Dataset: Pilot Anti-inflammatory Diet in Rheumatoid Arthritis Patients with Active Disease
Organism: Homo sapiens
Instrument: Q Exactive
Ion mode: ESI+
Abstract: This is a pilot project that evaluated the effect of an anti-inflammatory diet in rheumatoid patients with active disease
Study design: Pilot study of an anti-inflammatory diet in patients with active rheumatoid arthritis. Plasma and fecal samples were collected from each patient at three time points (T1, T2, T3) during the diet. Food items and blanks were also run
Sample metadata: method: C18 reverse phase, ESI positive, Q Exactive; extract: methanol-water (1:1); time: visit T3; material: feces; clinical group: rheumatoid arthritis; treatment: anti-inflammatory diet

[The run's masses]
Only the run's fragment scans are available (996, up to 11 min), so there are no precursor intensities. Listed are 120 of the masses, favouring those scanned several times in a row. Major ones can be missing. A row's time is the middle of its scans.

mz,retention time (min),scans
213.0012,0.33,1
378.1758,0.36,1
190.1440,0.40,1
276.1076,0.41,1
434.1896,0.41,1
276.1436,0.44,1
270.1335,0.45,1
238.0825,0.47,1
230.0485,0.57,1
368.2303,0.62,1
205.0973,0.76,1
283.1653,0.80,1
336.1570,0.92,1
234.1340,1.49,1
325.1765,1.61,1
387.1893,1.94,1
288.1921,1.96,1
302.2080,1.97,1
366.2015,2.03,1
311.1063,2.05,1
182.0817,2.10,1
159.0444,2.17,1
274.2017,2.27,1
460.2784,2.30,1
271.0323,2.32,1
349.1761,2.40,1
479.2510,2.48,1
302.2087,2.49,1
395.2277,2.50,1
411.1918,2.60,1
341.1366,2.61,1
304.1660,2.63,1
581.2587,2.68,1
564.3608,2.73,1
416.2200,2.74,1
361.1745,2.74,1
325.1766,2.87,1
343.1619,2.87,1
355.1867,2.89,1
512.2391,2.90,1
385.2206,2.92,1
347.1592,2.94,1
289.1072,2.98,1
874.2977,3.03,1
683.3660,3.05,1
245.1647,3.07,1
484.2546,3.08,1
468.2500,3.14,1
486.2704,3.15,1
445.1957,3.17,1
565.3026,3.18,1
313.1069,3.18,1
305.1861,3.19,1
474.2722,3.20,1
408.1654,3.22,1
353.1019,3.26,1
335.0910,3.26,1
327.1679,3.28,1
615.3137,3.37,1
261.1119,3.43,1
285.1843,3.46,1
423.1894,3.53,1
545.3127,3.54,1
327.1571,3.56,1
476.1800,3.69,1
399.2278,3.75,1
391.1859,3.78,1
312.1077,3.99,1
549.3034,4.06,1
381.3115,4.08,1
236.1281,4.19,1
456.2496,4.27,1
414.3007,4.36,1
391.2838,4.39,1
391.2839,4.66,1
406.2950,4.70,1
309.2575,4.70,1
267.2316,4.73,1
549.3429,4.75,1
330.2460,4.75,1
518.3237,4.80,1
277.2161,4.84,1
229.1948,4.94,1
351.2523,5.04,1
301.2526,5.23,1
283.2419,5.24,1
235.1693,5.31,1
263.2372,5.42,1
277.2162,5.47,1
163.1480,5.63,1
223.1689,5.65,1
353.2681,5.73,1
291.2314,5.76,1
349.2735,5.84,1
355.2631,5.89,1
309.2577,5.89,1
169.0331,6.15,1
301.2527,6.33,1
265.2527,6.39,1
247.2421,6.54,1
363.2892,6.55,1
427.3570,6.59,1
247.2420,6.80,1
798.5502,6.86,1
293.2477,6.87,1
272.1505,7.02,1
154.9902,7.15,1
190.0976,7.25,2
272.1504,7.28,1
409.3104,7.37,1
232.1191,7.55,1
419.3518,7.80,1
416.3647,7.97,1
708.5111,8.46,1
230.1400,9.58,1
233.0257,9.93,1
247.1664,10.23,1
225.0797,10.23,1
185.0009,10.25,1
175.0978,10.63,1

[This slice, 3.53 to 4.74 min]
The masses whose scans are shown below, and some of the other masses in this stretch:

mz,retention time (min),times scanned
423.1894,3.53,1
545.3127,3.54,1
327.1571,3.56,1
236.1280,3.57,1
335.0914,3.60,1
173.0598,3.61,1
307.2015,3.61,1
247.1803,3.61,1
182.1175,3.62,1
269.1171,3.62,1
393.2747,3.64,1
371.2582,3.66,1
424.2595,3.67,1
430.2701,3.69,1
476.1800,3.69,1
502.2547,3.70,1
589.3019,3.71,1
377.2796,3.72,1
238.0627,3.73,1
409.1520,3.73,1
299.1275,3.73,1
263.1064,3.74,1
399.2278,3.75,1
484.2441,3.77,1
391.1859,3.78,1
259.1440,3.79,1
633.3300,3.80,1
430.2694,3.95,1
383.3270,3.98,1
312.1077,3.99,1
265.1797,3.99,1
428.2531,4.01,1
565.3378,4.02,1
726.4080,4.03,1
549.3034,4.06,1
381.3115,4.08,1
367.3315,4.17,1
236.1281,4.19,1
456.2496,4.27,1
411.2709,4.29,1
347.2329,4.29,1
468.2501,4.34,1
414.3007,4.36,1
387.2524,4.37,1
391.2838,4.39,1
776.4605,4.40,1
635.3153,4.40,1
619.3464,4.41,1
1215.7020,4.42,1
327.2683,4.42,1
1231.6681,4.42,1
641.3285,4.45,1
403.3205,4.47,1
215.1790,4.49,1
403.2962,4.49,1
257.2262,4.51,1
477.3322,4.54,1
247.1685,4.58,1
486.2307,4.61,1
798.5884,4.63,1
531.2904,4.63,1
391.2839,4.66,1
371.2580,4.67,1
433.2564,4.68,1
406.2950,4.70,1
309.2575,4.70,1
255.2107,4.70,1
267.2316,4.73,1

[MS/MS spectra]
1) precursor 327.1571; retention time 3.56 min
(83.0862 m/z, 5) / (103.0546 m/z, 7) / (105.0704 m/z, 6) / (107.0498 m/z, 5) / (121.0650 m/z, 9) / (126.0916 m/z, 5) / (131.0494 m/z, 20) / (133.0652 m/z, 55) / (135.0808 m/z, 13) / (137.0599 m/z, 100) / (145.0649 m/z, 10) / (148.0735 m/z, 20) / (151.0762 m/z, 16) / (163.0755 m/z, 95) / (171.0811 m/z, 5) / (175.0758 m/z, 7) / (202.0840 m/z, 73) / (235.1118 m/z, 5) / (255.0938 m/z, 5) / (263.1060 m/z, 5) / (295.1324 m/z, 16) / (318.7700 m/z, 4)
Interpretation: Fragments: 163.0755 C10H11O2+, 137.0599 C8H9O2+, 133.0652 C9H9O+, 131.0494 C9H7O+. Ion formula C20H23O4+; adduct and structure open. (p = 1.00)

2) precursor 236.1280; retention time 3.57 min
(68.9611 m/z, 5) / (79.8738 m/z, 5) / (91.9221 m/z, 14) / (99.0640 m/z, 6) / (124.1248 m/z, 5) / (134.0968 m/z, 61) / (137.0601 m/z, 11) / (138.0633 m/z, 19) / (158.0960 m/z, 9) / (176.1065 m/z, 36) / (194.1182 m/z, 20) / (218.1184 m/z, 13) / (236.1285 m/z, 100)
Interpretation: Ion formula C13H18NO3+; adduct and structure open. This ion alone may not settle the call. (p = 0.98)

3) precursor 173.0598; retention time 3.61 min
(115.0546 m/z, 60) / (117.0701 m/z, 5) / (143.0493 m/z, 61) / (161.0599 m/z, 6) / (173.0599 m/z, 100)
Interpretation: Ion formula C11H9O2+; adduct and structure open. (p = 1.00)

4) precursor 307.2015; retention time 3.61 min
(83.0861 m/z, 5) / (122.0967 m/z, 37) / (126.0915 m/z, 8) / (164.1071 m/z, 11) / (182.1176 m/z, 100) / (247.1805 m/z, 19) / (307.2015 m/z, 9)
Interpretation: Assigned product ions: 247.1805 C15H23N2O+, 182.1176 C10H16NO2+, 122.0967 C8H12N+. Ion formula probably C17H27N2O3+. (p = 0.51)

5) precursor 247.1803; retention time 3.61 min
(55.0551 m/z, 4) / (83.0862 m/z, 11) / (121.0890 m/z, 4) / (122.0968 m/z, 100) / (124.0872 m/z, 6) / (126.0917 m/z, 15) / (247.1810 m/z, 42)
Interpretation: Peaks explained: 126.0917 C7H12NO+, 122.0968 C8H12N+. Ion formula C15H23N2O+; adduct and structure open. (p = 0.98)

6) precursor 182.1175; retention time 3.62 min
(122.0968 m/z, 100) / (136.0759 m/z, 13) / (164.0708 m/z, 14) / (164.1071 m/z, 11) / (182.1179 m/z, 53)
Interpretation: Fragment formulas: 164.1071 C10H14NO+, 136.0759 C8H10NO+, 122.0968 C8H12N+. Ion formula C10H16NO2+; adduct and structure open. (p = 1.00)

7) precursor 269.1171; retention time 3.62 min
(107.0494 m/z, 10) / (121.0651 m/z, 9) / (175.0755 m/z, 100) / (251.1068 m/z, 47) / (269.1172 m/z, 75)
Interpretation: Peaks explained: 251.1068 C17H15O2+, 175.0755 C11H11O2+. Ion formula C17H17O3+; adduct and structure open. (p = 1.00)

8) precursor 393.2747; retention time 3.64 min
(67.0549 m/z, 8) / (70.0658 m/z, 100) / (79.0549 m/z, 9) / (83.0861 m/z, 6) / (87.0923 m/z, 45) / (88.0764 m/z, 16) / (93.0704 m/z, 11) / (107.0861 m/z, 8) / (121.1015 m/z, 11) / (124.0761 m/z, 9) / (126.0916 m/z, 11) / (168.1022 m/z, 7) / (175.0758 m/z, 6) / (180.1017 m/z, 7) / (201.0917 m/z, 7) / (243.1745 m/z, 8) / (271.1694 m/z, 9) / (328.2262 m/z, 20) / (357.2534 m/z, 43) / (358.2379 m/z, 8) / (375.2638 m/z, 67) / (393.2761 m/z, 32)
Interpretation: Assigned ions: 375.2638 C22H35N2O3+, 70.0658 C4H8N+. Ion C22H37N2O4+, likely [M+H]+ of C22H36N2O4; structure open. (p = 0.82)

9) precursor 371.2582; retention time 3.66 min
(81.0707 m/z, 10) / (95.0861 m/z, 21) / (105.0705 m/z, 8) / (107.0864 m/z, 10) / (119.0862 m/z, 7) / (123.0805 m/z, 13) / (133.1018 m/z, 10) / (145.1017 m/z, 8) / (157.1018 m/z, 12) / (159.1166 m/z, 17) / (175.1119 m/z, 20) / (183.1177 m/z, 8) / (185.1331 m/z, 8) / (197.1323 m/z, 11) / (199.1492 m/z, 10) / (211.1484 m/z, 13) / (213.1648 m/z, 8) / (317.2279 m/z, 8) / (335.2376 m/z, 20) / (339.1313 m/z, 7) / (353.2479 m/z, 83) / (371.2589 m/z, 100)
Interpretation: Assigned ions: 353.2479 C24H33O2+, 335.2376 C24H31O+, 95.0861 C7H11+. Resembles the [M+H]+ spectrum of a known compound (CC(CCC(=O)O)C1CCC2C3C(=O)CC4CC(=O)CCC4(C)C3CCC12C, m/z 389.2686); the precursor differs by -H2O. 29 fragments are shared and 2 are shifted. That gives C24H35O3+. The formula is firmer than the structure.

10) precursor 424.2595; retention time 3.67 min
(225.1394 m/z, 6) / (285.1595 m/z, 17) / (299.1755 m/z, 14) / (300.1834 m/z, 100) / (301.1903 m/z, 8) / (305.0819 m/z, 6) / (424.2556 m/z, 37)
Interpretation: Ranked ion formulas (unconfirmed): C25H34N3O3+ 0.68. Top candidate: [M+H]+ of C25H33N3O3. Under C25H34N3O3+: assigned product ions: 299.1755 C18H23N2O2+, 285.1595 C17H21N2O2+, 225.1394 C15H17N2+.

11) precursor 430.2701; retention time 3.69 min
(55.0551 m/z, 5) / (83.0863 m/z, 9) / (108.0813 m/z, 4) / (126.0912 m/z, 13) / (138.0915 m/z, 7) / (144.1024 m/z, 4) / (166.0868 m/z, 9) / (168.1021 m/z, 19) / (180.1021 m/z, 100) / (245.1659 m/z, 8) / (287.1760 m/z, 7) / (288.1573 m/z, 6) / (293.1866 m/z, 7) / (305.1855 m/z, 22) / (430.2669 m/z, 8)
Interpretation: Ion formula C24H36N3O4+; adduct and structure open. (p = 0.96)

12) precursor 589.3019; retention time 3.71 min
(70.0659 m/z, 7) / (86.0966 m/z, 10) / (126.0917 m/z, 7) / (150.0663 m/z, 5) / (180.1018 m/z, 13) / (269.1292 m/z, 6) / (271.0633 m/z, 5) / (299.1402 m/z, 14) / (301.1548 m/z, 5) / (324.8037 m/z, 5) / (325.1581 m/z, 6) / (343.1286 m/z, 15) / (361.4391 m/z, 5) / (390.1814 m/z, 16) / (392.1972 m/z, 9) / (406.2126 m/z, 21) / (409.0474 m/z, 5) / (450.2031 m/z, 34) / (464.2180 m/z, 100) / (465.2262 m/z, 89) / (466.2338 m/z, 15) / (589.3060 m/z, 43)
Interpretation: Fragment formulas: 466.2338 C26H32N3O5+, 464.2180 C26H30N3O5+, 450.2031 C25H28N3O5+, 406.2126 C24H28N3O3+, 390.1814 C23H24N3O3+, 343.1286 C18H19N2O5+. Ion C33H41N4O6+, likely [M+H]+ of C33H40N4O6; structure open. (p = 0.94). Class: Tetrapyrroles and derivatives.
Ranked candidates for C33H40N4O6 [M+H]+:
CCC1=C(C)C(=CC2=NC(=Cc3[nH]c(CC4NC(=O)C(C)=C4CC)c(C)c3CCC(=O)O)C(CCC(=O)O)=C2C)NC1=O (in silico), p=0.14
none of these, p=0.86

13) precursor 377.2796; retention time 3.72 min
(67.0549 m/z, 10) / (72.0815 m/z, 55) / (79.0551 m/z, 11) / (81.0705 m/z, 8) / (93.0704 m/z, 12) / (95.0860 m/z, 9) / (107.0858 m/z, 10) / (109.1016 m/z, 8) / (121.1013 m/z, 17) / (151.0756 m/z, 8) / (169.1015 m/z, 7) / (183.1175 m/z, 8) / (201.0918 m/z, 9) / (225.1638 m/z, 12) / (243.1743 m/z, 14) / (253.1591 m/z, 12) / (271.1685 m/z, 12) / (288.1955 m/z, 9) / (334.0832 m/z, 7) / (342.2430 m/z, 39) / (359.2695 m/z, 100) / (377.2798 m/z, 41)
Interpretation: Ion C22H37N2O3+, likely [M+H]+ of C22H36N2O3; structure open. (p = 0.93)

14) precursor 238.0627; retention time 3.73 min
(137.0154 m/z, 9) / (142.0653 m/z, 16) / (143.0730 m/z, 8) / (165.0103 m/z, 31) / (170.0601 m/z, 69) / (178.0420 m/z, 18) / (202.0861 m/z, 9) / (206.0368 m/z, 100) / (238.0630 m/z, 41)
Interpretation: Assigned product ions: 206.0368 C11H9ClNO+, 178.0420 C10H9ClN+, 170.0601 C11H8NO+, 165.0103 C9H6ClO+. Ion C12H13ClNO2+, likely [M+H]+ of C12H12ClNO2; structure open. (p = 0.97)

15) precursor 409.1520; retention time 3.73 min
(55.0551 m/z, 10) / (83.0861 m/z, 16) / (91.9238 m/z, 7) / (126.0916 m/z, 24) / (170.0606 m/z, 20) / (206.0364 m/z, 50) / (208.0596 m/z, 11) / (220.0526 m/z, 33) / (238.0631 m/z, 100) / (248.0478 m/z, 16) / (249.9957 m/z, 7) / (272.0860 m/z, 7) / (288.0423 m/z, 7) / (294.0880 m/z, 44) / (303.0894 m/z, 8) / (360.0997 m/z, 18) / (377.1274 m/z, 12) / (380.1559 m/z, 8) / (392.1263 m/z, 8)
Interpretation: C20H25ClN2O5, [M+H]+: amlodipine or an isomer (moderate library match). CCOC(=O)C1=C(COCCN)NC(C)=C(C(=O)OC)C1c1ccccc1Cl

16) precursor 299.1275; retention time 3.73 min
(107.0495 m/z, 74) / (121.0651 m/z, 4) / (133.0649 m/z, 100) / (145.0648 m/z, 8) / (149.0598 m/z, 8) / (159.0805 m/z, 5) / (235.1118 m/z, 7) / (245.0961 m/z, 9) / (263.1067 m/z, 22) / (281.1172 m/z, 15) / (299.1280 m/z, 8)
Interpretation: Fragment formulas: 281.1172 C18H17O3+, 263.1067 C18H15O2+, 133.0649 C9H9O+, 107.0495 C7H7O+. [M+H]+ of Enterolactone (C18H18O4); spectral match. O=C1OCC(Cc2cccc(O)c2)C1Cc1cccc(O)c1. (Furanoid lignans)

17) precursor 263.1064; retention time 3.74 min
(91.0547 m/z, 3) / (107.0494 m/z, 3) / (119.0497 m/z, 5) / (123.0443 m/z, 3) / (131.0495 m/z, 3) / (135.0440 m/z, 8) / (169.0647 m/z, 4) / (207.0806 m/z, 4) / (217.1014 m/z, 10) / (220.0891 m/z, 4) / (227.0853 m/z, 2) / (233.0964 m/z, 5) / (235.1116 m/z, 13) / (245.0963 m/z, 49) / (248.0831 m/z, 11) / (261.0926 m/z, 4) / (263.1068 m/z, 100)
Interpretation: Appears at about the same time as scan 16, and the two masses fit one molecule, C18H18O4, as [M+H]+ there and [M+H-2H2O]+ here. That would make the ion C18H15O2+.

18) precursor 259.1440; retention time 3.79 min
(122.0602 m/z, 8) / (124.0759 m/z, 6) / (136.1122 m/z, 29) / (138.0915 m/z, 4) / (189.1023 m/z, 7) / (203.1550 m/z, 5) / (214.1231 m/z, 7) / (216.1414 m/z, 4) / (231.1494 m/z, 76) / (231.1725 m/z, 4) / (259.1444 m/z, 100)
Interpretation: Fragment formulas: 231.1494 C14H19N2O+, 214.1231 C14H16NO+, 189.1023 C11H13N2O+, 136.1122 C9H14N+, 124.0759 C7H10NO+, 122.0602 C7H8NO+. Ion C15H19N2O2+, likely [M+H]+ of C15H18N2O2; structure open. (p = 0.85).
Ranked candidates for C15H18N2O2 [M+H]+:
CCC1=C(C)C(=O)NC1=Cc1[nH]c(C=O)c(C)c1C, p=0.33
none of these, p=0.67

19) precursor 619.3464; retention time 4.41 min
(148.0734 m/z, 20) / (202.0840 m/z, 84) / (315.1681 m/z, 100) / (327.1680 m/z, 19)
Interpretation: Assigned ions: 202.0840 C10H13NNaO2+, 148.0734 C7H11NNaO+. Likely Stercobilinogen, CCC1C(=O)NC(Cc2[nH]c(Cc3[nH]c(CC4NC(=O)C(C)C4CC)c(C)c3CCC(=O)O)c(CCC(=O)O)c2C)C1C (C33H48N4O6, [M+Na]+). (p = 0.77).
Ranked candidates for C33H48N4O6 [M+Na]+:
Stercobilinogen, CCC1C(=O)NC(Cc2[nH]c(Cc3[nH]c(CC4NC(=O)C(C)C4CC)c(C)c3CCC(=O)O)c(CCC(=O)O)c2C)C1C, p=0.77
none of these, p=0.23

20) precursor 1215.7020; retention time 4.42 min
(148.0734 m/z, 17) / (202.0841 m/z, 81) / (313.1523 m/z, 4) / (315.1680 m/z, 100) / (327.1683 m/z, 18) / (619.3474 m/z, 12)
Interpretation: Appears at about the same time as scan 19, and the two masses fit one molecule, C33H48N4O6, as [M+Na]+ there and [2M+Na]+ here. That would make the ion C66H96N8NaO12+.

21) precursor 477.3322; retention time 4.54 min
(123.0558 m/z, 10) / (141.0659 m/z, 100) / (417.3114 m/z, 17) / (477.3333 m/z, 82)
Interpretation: Fragment formulas: 417.3114 C25H41N2O3+, 141.0659 C6H9N2O2+. Ion formula probably C27H45N2O5+. (p = 0.81)

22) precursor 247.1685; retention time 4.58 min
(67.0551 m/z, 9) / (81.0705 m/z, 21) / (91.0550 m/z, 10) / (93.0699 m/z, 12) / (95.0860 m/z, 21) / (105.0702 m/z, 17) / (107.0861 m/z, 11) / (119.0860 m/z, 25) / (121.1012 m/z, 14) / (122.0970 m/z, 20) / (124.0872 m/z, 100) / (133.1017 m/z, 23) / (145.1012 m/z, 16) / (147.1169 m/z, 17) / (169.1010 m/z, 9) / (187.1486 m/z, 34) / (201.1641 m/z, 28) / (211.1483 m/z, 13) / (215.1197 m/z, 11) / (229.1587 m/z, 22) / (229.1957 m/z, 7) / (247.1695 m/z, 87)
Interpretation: Peaks explained: 201.1641 C15H21+, 187.1486 C14H19+, 133.1017 C10H13+, 119.0860 C9H11+. Ion formula C16H23O2+; adduct and structure open. (p = 1.00)

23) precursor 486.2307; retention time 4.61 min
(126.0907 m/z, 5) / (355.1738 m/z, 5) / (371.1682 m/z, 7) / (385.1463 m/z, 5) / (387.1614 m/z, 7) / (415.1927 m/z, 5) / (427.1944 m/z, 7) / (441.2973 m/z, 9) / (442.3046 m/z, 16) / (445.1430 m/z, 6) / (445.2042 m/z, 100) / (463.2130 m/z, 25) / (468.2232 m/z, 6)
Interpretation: Ranked ion formulas (unconfirmed): C18H36N3O12+ 0.11.

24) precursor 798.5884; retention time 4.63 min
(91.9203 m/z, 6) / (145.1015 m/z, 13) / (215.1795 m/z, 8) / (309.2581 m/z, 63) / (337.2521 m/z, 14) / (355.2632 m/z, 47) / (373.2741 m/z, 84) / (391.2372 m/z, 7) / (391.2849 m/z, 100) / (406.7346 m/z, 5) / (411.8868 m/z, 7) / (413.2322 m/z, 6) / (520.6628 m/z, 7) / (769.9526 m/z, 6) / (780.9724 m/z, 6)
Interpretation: Likely 12-Ketolithocholic acid, CC(CCC(=O)O)C1CCC2C3CCC4CC(O)CCC4(C)C3CC(=O)C12C or a close isomer (C24H38O4, [2M+NH4]+). (p = 0.78) Class: Steroids and steroid derivatives. This ion alone may not settle the call.

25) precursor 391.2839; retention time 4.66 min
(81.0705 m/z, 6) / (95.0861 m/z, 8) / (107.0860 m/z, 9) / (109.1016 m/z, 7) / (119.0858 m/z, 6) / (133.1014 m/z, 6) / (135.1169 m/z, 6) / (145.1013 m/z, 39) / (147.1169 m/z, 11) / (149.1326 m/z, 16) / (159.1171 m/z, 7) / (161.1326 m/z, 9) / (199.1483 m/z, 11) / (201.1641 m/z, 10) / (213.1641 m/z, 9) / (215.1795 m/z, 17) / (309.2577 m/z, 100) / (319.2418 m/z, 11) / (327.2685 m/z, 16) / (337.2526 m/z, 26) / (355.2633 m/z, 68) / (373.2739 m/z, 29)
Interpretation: Elutes with scan 24, and together they fit one molecule, C24H38O4, as [2M+NH4]+ there and [M+H]+ here. Assigned ions: 355.2633 C24H35O2+, 309.2577 C23H33+, 145.1013 C11H13+. C24H38O4, seen as [M+H]+. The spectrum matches 12-Ketolithocholic acid, CC(CCC(=O)O)C1CCC2C3CCC4CC(O)CCC4(C)C3CC(=O)C12C (MSI level 2). Regioisomers cannot be ruled out by MS2. Belongs to Lipids and lipid-like molecules / Steroids and steroid derivatives.

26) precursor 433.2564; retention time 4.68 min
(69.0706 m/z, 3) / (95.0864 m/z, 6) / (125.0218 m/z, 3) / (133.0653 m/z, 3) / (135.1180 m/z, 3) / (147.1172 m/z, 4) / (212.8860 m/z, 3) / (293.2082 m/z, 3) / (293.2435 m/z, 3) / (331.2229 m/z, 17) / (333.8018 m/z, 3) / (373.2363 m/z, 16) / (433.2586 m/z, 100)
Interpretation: Assigned ions: 373.2363 C21H34NaO4+, 147.1172 C11H15+, 95.0864 C7H11+. Ion formula probably C23H38NaO6+. (p = 0.75).
Ranked candidates for C23H38O6 [M+Na]+:
COC(=O)CC12CCC(O1)C(C)(CCCC(C)C(CC=C(C)C)OC(C)=O)OC2, p=0.13
C=C(C)CCC(OC(C)=O)C(C)CCCC1(C)OCC2(CC(=O)OC)CCC1O2, p=0.07
none of these, p=0.80

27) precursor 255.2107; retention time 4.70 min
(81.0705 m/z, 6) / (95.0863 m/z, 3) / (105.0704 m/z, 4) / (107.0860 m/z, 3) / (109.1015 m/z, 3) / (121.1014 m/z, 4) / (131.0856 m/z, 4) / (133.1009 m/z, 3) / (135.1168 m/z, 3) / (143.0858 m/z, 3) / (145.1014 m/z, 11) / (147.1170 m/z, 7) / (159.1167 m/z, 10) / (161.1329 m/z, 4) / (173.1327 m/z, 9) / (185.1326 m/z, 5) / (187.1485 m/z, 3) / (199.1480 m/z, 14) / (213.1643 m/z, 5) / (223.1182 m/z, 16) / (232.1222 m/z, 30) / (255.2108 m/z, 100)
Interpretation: Assigned ions: 199.1480 C15H19+, 145.1014 C11H13+. Ion formula probably C19H27+. May be an in-source fragment. (p = 0.78)

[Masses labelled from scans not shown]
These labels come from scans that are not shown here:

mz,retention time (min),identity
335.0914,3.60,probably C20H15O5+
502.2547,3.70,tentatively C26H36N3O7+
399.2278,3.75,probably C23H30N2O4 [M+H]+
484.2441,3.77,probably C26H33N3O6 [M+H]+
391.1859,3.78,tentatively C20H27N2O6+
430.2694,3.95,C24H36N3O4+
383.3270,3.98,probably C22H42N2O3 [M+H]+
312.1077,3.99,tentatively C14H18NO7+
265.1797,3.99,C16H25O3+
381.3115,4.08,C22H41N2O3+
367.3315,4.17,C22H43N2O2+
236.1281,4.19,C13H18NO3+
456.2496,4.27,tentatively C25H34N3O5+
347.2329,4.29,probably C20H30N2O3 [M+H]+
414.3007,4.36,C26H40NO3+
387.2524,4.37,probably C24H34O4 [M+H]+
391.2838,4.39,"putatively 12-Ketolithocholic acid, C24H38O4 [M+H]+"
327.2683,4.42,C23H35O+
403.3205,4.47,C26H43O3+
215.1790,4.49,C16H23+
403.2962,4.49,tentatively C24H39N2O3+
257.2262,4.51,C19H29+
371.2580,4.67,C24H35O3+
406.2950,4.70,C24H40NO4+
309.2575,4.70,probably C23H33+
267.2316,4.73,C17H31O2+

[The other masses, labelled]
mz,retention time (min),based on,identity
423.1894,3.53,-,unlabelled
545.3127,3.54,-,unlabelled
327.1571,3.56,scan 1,C20H23O4+
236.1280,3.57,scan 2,probably C13H18NO3+
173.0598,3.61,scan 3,C11H9O2+
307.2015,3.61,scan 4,tentatively C17H27N2O3+
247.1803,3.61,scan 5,C15H23N2O+
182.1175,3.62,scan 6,C10H16NO2+
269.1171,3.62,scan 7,C17H17O3+
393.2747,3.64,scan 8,probably C22H36N2O4 [M+H]+
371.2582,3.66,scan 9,C24H35O3+
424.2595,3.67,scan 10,unlabelled
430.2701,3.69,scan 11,C24H36N3O4+
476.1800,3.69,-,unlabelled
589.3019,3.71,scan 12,probably C33H40N4O6 [M+H]+
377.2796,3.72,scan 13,probably C22H36N2O3 [M+H]+
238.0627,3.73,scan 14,probably C12H12ClNO2 [M+H]+
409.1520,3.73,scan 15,"tentatively amlodipine or an isomer, C20H25ClN2O5 [M+H]+"
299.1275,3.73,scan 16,"putatively Enterolactone, C18H18O4 [M+H]+"
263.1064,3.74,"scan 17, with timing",probably [M+H-2H2O]+ of the molecule that gives 299.1275 (putatively Enterolactone)
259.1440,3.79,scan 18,probably C15H18N2O2 [M+H]+
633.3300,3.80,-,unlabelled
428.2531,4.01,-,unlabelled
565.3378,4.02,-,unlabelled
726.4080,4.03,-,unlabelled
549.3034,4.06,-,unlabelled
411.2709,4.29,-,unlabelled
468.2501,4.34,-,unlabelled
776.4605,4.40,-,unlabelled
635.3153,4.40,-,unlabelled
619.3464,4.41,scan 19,"likely Stercobilinogen, C33H48N4O6 [M+Na]+"
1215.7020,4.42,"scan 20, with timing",probably [2M+Na]+ of the molecule that gives 619.3464 (likely Stercobilinogen)
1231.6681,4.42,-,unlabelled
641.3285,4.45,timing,probably [M+2Na-H]+ of the molecule that gives 619.3464 (likely Stercobilinogen)
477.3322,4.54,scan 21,tentatively C27H45N2O5+
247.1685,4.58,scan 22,C16H23O2+
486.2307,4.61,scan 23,unlabelled
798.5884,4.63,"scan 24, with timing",probably [2M+NH4]+ of the molecule that gives 391.2839 (putatively 12-Ketolithocholic acid)
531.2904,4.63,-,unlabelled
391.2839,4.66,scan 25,"putatively 12-Ketolithocholic acid, C24H38O4 [M+H]+"
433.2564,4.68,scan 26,tentatively C23H38NaO6+
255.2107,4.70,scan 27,tentatively C19H27+

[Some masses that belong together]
- At 3.73 min, 2 masses probably come from one molecule, putatively Enterolactone (C18H18O4): 299.1275 [M+H]+ and 263.1064 [M+H-2H2O]+.
- At 4.41 min, 3 masses probably come from one molecule, likely Stercobilinogen (C33H48N4O6): 619.3464 [M+Na]+, 641.3285 [M+2Na-H]+ and 1215.7020 [2M+Na]+.
- At 4.66 min, 2 masses probably come from one molecule, putatively 12-Ketolithocholic acid (C24H38O4): 391.2839 [M+H]+ and 798.5884 [2M+NH4]+.